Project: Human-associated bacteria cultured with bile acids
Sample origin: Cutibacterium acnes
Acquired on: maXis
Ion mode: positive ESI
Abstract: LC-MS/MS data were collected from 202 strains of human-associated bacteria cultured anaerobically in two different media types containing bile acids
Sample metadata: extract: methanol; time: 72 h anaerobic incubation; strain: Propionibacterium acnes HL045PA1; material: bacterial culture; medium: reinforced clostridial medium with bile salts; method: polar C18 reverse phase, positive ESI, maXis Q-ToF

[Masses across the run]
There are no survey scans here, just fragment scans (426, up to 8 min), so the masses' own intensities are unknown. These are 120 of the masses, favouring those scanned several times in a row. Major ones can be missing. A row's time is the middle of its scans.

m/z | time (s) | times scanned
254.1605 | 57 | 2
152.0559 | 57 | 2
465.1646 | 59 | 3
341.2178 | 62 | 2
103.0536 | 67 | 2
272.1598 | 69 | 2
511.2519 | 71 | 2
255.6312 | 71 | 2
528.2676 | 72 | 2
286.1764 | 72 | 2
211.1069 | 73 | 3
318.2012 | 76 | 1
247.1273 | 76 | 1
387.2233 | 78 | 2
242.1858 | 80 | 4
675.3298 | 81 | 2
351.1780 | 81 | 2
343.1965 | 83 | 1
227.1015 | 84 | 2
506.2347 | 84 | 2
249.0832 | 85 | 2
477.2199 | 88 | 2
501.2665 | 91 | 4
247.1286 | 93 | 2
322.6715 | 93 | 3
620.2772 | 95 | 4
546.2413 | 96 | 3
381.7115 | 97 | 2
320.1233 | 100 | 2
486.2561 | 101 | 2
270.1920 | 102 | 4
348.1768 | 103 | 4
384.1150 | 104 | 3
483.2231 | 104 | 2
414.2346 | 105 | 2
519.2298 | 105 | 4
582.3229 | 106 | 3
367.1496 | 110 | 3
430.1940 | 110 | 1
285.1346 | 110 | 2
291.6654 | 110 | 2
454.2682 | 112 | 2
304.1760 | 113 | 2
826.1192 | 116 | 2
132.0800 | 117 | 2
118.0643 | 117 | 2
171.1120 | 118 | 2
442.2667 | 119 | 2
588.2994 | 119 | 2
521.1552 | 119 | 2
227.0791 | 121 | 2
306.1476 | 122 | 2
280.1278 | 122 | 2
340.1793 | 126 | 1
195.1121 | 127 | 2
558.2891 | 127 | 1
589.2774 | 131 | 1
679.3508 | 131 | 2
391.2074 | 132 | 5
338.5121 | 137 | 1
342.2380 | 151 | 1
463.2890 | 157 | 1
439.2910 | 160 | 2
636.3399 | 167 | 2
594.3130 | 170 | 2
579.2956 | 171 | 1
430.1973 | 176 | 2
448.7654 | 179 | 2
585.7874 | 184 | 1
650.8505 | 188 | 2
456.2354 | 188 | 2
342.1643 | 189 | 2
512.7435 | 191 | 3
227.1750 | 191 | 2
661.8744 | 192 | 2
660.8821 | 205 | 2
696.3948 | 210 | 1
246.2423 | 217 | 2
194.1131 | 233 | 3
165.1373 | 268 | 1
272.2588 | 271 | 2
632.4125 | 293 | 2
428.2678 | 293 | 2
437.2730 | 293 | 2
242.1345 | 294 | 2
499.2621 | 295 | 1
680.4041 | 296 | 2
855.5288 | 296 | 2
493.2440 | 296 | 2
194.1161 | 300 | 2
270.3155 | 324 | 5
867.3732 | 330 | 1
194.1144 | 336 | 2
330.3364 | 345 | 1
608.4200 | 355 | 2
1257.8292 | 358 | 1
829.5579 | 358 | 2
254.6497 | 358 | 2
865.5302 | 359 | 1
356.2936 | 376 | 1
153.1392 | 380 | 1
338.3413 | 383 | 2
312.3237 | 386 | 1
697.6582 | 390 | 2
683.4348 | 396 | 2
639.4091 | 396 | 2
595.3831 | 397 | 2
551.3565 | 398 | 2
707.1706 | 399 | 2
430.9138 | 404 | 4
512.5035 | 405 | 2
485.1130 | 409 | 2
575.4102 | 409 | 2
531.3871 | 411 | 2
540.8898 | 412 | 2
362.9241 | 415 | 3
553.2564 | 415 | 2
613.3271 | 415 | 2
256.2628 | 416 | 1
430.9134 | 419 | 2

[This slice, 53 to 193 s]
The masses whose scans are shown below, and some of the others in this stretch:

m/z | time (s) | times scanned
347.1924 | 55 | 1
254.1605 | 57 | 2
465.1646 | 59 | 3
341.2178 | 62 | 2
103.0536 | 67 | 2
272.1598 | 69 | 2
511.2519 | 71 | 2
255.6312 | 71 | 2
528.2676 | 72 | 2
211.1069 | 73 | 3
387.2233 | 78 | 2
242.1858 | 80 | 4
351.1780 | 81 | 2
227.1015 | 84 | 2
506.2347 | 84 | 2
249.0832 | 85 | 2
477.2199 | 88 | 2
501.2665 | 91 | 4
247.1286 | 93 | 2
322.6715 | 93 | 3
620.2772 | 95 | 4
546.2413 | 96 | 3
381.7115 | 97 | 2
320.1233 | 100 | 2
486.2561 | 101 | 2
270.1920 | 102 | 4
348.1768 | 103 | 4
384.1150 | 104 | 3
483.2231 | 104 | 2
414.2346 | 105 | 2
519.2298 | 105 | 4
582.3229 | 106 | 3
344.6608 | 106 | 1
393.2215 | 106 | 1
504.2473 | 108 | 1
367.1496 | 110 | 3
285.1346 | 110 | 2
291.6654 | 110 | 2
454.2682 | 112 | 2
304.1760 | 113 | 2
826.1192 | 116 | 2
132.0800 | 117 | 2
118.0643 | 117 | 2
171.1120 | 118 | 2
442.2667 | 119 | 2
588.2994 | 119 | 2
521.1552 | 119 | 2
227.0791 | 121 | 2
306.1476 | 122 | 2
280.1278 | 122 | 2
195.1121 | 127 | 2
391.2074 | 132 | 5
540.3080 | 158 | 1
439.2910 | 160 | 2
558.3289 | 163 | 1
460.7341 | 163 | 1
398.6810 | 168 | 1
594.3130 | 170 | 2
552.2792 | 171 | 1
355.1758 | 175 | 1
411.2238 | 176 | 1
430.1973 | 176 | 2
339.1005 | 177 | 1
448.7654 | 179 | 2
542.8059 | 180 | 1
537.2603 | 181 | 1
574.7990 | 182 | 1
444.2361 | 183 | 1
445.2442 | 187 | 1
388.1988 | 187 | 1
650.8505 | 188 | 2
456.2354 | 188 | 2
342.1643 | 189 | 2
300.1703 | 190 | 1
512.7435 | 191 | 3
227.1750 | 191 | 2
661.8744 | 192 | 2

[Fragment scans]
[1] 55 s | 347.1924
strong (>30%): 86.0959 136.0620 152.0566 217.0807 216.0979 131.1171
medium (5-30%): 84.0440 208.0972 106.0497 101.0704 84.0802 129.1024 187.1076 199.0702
C14H27N4O6+; most likely C14H26N4O6 as [M+H]+. No structure assigned. (p = 0.94).
Candidates for C14H26N4O6 [M+H]+, with the chance of each: Leu-Gln-Ser, CC(C)CC(N)C(=O)NC(CCC(N)=O)C(=O)NC(CO)C(=O)O: 0.36; Ile-Gln-Ser, CCC(C)C(N)C(=O)NC(CCC(N)=O)C(=O)NC(CO)C(=O)O: 0.09; not listed: 0.55
Fragment ions: 84.0440 C4H6NO+; 84.0802 C5H10N+; 86.0959 C5H12N+; 101.0704 C4H9N2O+; 106.0497 C3H8NO3+; 129.1024 C6H13N2O+; 131.1171 C6H15N2O+; 187.1076 C8H15N2O3+; 199.0702 C8H11N2O4+; 208.0972 C11H14NO3+; 216.0979 C8H14N3O4+; 217.0807 C8H13N2O5+

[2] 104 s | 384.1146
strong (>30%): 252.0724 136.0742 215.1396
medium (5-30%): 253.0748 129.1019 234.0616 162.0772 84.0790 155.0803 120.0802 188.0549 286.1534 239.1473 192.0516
[M+H]+ of C14H17N5O8; best candidate, uncertain: S-N6-succinyladenosine, O=C(O)CC(Nc1ncnc2c1ncn2C1OC(CO)C(O)C1O)C(=O)O. (p = 0.66).
Candidates for C14H17N5O8 [M+H]+, with the chance of each: S-N6-succinyladenosine, O=C(O)CC(Nc1ncnc2c1ncn2C1OC(CO)C(O)C1O)C(=O)O: 0.66; not listed: 0.34
Fragment ions: 120.0802 C8H10N+; 129.1019 C6H13N2O+; 136.0742 C6H8N4+•; 162.0772 C7H8N5+; 188.0549 C7H10NO5+; 192.0516 C7H6N5O2+; 252.0724 C9H10N5O4+

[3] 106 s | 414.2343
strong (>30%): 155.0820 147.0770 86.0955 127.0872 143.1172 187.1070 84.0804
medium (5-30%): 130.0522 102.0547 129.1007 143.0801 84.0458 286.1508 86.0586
Ion formula probably C18H32N5O6+. This scan alone may not settle the call. (p = 0.78).
Candidates for C18H31N5O6 [M+H]+, with the chance of each: CC(C)CC(NC(=O)CNC(=O)C1CCCN1)C(=O)NC(CCC(N)=O)C(=O)O: 0.23; not listed: 0.77
Fragment ions: 84.0804 C5H10N+; 86.0955 C5H12N+; 102.0547 C4H8NO2+; 127.0872 C6H11N2O+; 130.0522 C8H6N2+•; 143.1172 C7H15N2O+; 147.0770 C5H11N2O3+; 155.0820 C7H11N2O2+; 187.1070 C8H15N2O3+; 286.1508 C11H20N5O4+

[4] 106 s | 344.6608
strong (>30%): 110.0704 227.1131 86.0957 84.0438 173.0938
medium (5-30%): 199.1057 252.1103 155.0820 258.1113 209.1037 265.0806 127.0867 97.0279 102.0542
Fragments with one fitting formula: 110.0704 C5H8N3+, 102.0542 C4H8NO2+, 86.0957 C5H12N+, 84.0438 C4H6NO+. No confident formula. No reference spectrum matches.

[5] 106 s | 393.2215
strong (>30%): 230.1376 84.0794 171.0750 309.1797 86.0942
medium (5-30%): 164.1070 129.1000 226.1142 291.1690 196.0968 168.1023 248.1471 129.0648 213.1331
Ion formula probably C17H33N2O8+. This scan alone may not settle the call.

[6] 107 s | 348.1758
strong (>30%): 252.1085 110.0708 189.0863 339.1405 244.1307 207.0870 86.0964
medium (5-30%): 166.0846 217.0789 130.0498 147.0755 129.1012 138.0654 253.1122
Ion formula probably C14H26N3O7+. This scan alone may not settle the call. (p = 0.75).
Fragment ions: 86.0964 C5H12N+; 110.0708 C5H8N3+; 129.1012 C6H13N2O+; 130.0498 C5H8NO3+; 138.0654 C6H8N3O+; 147.0755 C5H11N2O3+; 189.0863 C7H13N2O4+; 207.0870 C8H15O6+; 252.1085 C9H18NO7+ (C5H8N2 lost)

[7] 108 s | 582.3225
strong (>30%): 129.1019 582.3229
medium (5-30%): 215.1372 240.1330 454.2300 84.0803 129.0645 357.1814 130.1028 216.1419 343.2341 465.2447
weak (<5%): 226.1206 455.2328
C26H44N7O8+; most likely C26H43N7O8 as [M+H]+. No structure assigned. (p = 0.81).
Candidates for C26H43N7O8 [M+H]+, with the chance of each: CC(C)C(NC(=O)C1CCCN1C(=O)C(CCCCN)NC(=O)C(CCC(N)=O)NC(=O)C1CCC(=O)N1)C(=O)O (in silico): 0.14; not listed: 0.86
Fragment ions: 84.0803 C5H10N+; 129.1019 C6H13N2O+; 343.2341 C16H31N4O4+; 357.1814 C20H25N2O4+; 454.2300 C20H32N5O7+; 465.2447 C21H33N6O6+; 582.3229 C26H44N7O8+ (precursor)

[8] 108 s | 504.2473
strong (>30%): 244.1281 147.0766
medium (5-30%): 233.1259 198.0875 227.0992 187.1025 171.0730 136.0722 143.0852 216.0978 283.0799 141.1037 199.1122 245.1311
C24H34N5O7+; most likely C24H33N5O7 as [M+H]+. No structure assigned. This scan alone may not settle the call. (p = 0.81).
Candidates for C24H33N5O7 [M+H]+, with the chance of each: NC(=O)CCC(NC(=O)C1CCCN1C(=O)C(Cc1ccc(O)cc1)NC(=O)C1CCCN1)C(=O)O (in silico): 0.17; not listed: 0.83
Fragment ions: 136.0722 C3H10N3O3+; 143.0852 C11H11+; 147.0766 C5H11N2O3+; 198.0875 C8H12N3O3+; 199.1122 C14H15O+; 216.0978 C8H14N3O4+; 227.0992 C5H15N4O6+; 244.1281 C10H18N3O4+

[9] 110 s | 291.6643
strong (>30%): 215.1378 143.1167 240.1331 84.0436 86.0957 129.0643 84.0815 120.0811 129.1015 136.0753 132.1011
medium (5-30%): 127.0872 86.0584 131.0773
Fragments with one fitting formula: 86.0957 C5H12N+, 84.0815 C5H10N+, 84.0436 C4H6NO+. No confident formula. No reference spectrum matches.

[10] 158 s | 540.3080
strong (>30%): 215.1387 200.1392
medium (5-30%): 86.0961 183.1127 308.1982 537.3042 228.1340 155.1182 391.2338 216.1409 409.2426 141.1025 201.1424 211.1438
Fragments with one fitting formula: 155.1182 C8H15N2O+, 141.1025 C7H13N2O+, 86.0961 C5H12N+. No confident formula. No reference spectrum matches.

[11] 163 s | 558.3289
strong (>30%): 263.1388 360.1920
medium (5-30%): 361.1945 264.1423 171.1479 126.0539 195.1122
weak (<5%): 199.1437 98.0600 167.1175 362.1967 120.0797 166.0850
Likely CC(C)C(N)C(=O)NC(C(=O)N1CCCC1C(=O)N1CCCC1C(=O)NC(Cc1ccccc1)C(=O)O)C(C)C or a close isomer (C29H43N5O6, [M+H]+). (p = 0.78).
Fragment ions: 98.0600 C5H8NO+; 195.1122 C10H15N2O2+; 199.1437 C10H19N2O2+; 263.1388 C14H19N2O3+; 360.1920 C19H26N3O4+

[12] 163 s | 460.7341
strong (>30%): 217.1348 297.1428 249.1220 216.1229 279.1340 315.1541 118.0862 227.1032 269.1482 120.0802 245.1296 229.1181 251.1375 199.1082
Fragments with one fitting formula: 120.0802 C8H10N+, 118.0862 C5H12NO2+. No confident formula. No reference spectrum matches.

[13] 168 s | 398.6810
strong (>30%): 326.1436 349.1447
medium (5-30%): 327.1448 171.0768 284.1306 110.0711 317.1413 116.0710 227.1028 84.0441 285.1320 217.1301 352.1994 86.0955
Fragments with one fitting formula: 116.0710 C5H10NO2+, 110.0711 C5H8N3+, 86.0955 C5H12N+, 84.0441 C4H6NO+. No confident formula. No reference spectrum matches.

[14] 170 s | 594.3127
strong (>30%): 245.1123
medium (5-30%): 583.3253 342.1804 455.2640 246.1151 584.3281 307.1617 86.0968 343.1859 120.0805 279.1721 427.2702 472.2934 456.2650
Fragments with one fitting formula: 120.0805 C8H10N+, 86.0968 C5H12N+. No confident formula. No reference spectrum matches.

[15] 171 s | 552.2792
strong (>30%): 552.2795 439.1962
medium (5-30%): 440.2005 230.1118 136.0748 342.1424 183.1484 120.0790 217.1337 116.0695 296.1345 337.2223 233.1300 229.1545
Tentatively CCC(C)C(NC(=O)C1CCCN1C(=O)C(Cc1ccccc1)NC(=O)C1CCCN1C(=O)CN)C(=O)O or a related isomer (C27H39N5O6, [M+Na]+). (p = 0.51).
Candidates for C27H39N5O6 [M+Na]+, with the chance of each: CCC(C)C(NC(=O)C1CCCN1C(=O)C(Cc1ccccc1)NC(=O)C1CCCN1C(=O)CN)C(=O)O: 0.11; CC(C)CC(NC(=O)C1CCCN1C(=O)C(Cc1ccccc1)NC(=O)C1CCCN1C(=O)CN)C(=O)O: 0.05; not listed: 0.84
Fragment ions: 120.0790 C6H11NNa+; 136.0748 C8H10NO+; 183.1484 C10H19N2O+; 217.1337 C13H17N2O+; 229.1545 C11H21N2O3+; 230.1118 C7H17N3NaO4+; 552.2795 C27H39N5NaO6+ (precursor)

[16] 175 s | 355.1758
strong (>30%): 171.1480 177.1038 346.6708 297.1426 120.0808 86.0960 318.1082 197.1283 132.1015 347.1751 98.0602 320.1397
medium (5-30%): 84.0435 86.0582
Ion formula probably C19H23N4O3+. This scan alone may not settle the call.

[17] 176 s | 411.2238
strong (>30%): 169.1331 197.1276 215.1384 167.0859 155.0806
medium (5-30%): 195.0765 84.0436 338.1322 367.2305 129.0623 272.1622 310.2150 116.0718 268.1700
Ion formula probably C19H31N4O6+. This scan alone may not settle the call. (p = 0.78).
Fragment ions: 84.0436 C4H6NO+; 155.0806 C7H11N2O2+; 167.0859 C13H11+; 169.1331 C9H17N2O+; 195.0765 C9H11N2O3+; 197.1276 C10H17N2O2+; 215.1384 C10H19N2O3+; 268.1700 C18H22NO+

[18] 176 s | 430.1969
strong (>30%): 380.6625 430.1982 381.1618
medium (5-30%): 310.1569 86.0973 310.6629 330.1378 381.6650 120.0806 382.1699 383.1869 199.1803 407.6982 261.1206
Fragments with one fitting formula: 120.0806 C8H10N+, 86.0973 C5H12N+. No confident formula. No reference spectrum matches.

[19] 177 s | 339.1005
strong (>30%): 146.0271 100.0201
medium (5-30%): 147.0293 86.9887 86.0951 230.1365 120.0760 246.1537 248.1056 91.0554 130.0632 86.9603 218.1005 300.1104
C15H19N2O5S+; most likely C15H18N2O5S as [M+H]+. No structure assigned. This scan alone may not settle the call. (p = 0.70).
Fragment ions: 146.0271 C5H8NO2S+; 218.1005 C13H16NS+

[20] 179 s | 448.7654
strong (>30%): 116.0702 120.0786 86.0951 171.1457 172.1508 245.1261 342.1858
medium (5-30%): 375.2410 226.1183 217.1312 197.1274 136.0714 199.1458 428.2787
Fragments with one fitting formula: 116.0702 C5H10NO2+. No confident formula. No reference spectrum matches.

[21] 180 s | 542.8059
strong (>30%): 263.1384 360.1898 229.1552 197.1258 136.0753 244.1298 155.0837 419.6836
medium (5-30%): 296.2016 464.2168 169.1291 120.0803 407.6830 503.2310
Fragments with one fitting formula: 120.0803 C8H10N+. No confident formula. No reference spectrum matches.

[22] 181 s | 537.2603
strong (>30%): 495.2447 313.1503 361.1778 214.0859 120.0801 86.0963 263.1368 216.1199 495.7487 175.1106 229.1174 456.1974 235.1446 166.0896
Fragments with one fitting formula: 120.0801 C8H10N+, 86.0963 C5H12N+. Tentative formulas, best first: C28H38N2NaO7+ 0.09. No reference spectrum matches.

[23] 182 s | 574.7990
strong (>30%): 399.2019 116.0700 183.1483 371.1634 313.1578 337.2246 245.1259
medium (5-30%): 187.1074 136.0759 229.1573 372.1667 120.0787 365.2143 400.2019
Fragments with one fitting formula: 136.0759 C8H10NO+, 116.0700 C5H10NO2+. No confident formula. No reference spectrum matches.

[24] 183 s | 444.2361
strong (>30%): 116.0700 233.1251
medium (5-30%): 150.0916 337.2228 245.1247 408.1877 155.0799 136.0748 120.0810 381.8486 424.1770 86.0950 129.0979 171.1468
Fragments with one fitting formula: 150.0916 C9H12NO+, 120.0810 C8H10N+, 116.0700 C5H10NO2+. No confident formula. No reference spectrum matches.

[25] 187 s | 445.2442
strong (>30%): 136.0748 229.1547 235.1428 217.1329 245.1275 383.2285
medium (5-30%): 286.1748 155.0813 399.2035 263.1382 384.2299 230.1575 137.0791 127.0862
Losses from the precursor: C2H6O to 399.2035. Tentative formulas, best first: C23H33N4O5+ 0.19. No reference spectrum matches.

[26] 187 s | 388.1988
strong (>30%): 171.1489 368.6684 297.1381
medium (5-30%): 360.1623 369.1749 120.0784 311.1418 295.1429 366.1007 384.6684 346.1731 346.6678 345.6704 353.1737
No confident formula. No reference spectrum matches.

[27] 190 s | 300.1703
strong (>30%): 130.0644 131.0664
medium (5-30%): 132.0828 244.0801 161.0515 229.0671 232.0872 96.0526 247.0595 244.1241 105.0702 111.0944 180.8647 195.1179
C17H22N3O2+; most likely C17H21N3O2 as [M+H]+. No structure assigned. (p = 0.79).
Fragment ions: 105.0702 C8H9+; 130.0644 C9H8N+; 195.1179 C15H15+

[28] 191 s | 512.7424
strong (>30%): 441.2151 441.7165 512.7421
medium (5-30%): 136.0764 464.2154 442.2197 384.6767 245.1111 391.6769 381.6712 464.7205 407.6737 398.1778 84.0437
Fragments with one fitting formula: 136.0764 C8H10NO+, 84.0437 C4H6NO+. No confident formula. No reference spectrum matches.

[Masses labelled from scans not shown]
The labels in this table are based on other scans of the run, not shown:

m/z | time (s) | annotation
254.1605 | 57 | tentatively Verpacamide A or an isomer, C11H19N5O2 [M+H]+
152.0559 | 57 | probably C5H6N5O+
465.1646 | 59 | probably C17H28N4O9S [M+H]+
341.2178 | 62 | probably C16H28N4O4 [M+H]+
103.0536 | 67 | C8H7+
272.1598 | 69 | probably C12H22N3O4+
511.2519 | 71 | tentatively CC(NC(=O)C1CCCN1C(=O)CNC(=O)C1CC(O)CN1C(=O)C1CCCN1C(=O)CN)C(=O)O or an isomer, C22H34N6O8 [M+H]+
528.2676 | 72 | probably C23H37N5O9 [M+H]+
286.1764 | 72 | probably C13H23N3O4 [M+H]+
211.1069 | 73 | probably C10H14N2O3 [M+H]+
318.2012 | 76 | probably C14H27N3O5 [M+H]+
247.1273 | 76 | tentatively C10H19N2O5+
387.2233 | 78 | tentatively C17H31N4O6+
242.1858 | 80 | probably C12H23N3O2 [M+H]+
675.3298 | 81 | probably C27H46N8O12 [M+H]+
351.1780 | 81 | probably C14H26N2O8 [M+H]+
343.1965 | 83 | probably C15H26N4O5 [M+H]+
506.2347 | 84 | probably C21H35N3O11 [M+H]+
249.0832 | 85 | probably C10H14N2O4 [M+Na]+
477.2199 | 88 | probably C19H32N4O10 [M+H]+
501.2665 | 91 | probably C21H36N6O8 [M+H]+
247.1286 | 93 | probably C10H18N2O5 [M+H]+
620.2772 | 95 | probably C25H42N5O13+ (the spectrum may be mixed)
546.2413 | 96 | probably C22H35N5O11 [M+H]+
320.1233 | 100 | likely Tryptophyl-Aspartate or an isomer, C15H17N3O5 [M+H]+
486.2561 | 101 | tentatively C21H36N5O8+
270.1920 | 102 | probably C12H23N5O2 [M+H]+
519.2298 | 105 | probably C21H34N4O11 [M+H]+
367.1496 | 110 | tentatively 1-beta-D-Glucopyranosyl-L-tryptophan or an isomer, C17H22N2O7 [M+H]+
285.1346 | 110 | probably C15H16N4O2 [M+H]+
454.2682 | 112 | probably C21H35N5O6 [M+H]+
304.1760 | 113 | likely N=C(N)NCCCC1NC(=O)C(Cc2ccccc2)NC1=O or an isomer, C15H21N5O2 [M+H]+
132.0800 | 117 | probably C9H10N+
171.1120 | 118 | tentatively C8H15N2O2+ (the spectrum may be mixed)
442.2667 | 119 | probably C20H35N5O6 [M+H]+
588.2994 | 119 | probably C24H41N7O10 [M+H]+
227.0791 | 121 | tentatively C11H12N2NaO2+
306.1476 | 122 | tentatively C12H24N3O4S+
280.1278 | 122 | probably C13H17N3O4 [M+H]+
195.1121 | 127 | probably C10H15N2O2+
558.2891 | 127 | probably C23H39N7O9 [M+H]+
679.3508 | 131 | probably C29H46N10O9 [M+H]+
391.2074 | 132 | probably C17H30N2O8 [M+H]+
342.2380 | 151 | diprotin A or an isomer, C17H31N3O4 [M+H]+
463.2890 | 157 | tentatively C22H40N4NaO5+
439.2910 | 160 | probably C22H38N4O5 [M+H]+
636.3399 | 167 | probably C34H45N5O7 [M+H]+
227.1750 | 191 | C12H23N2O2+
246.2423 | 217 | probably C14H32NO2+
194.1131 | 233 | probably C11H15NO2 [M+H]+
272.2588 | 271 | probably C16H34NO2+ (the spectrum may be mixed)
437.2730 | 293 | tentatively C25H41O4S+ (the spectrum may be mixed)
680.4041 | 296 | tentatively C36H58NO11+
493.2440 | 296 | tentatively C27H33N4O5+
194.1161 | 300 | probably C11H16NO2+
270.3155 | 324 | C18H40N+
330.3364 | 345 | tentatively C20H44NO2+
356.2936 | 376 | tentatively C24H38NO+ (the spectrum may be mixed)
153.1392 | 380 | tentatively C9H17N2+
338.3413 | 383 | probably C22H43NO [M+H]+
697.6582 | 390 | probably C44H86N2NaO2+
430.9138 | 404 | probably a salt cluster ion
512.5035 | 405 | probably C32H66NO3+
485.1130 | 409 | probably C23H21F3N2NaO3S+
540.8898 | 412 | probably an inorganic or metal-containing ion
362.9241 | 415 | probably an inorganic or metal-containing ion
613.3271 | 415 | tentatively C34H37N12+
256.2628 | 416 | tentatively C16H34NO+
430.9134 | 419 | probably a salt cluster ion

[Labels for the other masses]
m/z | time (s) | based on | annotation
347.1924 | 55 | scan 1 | probably C14H26N4O6 [M+H]+
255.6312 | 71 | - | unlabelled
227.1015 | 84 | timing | probably [M+H]+ of the molecule that gives 249.0832 (C10H14N2O4)
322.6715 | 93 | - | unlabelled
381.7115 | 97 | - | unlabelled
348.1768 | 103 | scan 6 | tentatively C14H26N3O7+
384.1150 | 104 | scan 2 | tentatively S-N6-succinyladenosine, C14H17N5O8 [M+H]+
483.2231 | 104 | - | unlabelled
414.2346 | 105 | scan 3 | tentatively C18H32N5O6+
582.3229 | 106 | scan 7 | probably C26H43N7O8 [M+H]+
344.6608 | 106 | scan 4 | unlabelled
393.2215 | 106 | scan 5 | tentatively C17H33N2O8+
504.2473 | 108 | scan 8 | probably C24H33N5O7 [M+H]+
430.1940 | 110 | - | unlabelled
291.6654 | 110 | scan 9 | unlabelled
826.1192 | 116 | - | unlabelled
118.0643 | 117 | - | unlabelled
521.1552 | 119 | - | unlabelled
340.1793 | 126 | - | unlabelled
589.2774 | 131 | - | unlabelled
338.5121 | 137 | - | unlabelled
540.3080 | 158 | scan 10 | unlabelled
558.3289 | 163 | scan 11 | likely CC(C)C(N)C(=O)NC(C(=O)N1CCCC1C(=O)N1CCCC1C(=O)NC(Cc1ccccc1)C(=O)O)C(C)C or an isomer, C29H43N5O6 [M+H]+
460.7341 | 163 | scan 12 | unlabelled
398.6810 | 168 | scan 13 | unlabelled
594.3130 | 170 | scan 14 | unlabelled
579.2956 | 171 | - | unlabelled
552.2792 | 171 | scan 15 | tentatively CCC(C)C(NC(=O)C1CCCN1C(=O)C(Cc1ccccc1)NC(=O)C1CCCN1C(=O)CN)C(=O)O or an isomer, C27H39N5O6 [M+Na]+
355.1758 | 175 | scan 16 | tentatively C19H23N4O3+
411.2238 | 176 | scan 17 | tentatively C19H31N4O6+
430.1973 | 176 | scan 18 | unlabelled
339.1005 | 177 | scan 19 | probably C15H18N2O5S [M+H]+
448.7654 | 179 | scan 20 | unlabelled
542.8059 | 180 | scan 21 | unlabelled
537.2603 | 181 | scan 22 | unlabelled
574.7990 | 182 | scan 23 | unlabelled
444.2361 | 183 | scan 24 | unlabelled
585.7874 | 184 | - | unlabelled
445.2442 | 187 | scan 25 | unlabelled
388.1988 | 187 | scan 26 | unlabelled
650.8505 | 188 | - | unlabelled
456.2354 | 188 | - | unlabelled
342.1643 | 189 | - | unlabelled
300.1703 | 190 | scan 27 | probably C17H21N3O2 [M+H]+
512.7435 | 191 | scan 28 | unlabelled
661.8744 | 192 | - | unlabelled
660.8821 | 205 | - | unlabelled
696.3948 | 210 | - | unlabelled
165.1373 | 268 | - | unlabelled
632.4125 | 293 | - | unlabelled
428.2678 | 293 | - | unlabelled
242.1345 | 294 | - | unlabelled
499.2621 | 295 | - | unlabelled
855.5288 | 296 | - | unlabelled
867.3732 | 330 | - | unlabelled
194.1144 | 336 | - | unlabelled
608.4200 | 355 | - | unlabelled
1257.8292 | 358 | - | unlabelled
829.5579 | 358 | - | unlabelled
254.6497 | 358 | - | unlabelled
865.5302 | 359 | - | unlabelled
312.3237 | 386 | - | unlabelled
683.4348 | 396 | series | probably a PEG-type polymer or detergent, in a series with steps of C2H4O
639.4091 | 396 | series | probably a PEG-type polymer or detergent, in a series with steps of C2H4O
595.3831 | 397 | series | probably a PEG-type polymer or detergent, in a series with steps of C2H4O
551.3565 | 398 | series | probably a PEG-type polymer or detergent, in a series with steps of C2H4O
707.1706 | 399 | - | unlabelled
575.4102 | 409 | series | probably a PEG-type polymer or detergent, in a series with steps of C2H4O
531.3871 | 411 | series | probably a PEG-type polymer or detergent, in a series with steps of C2H4O
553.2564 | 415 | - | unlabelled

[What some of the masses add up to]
- At 85 s, 2 masses probably come from one molecule, C10H14N2O4: 249.0832 [M+Na]+ and 227.1015 [M+H]+.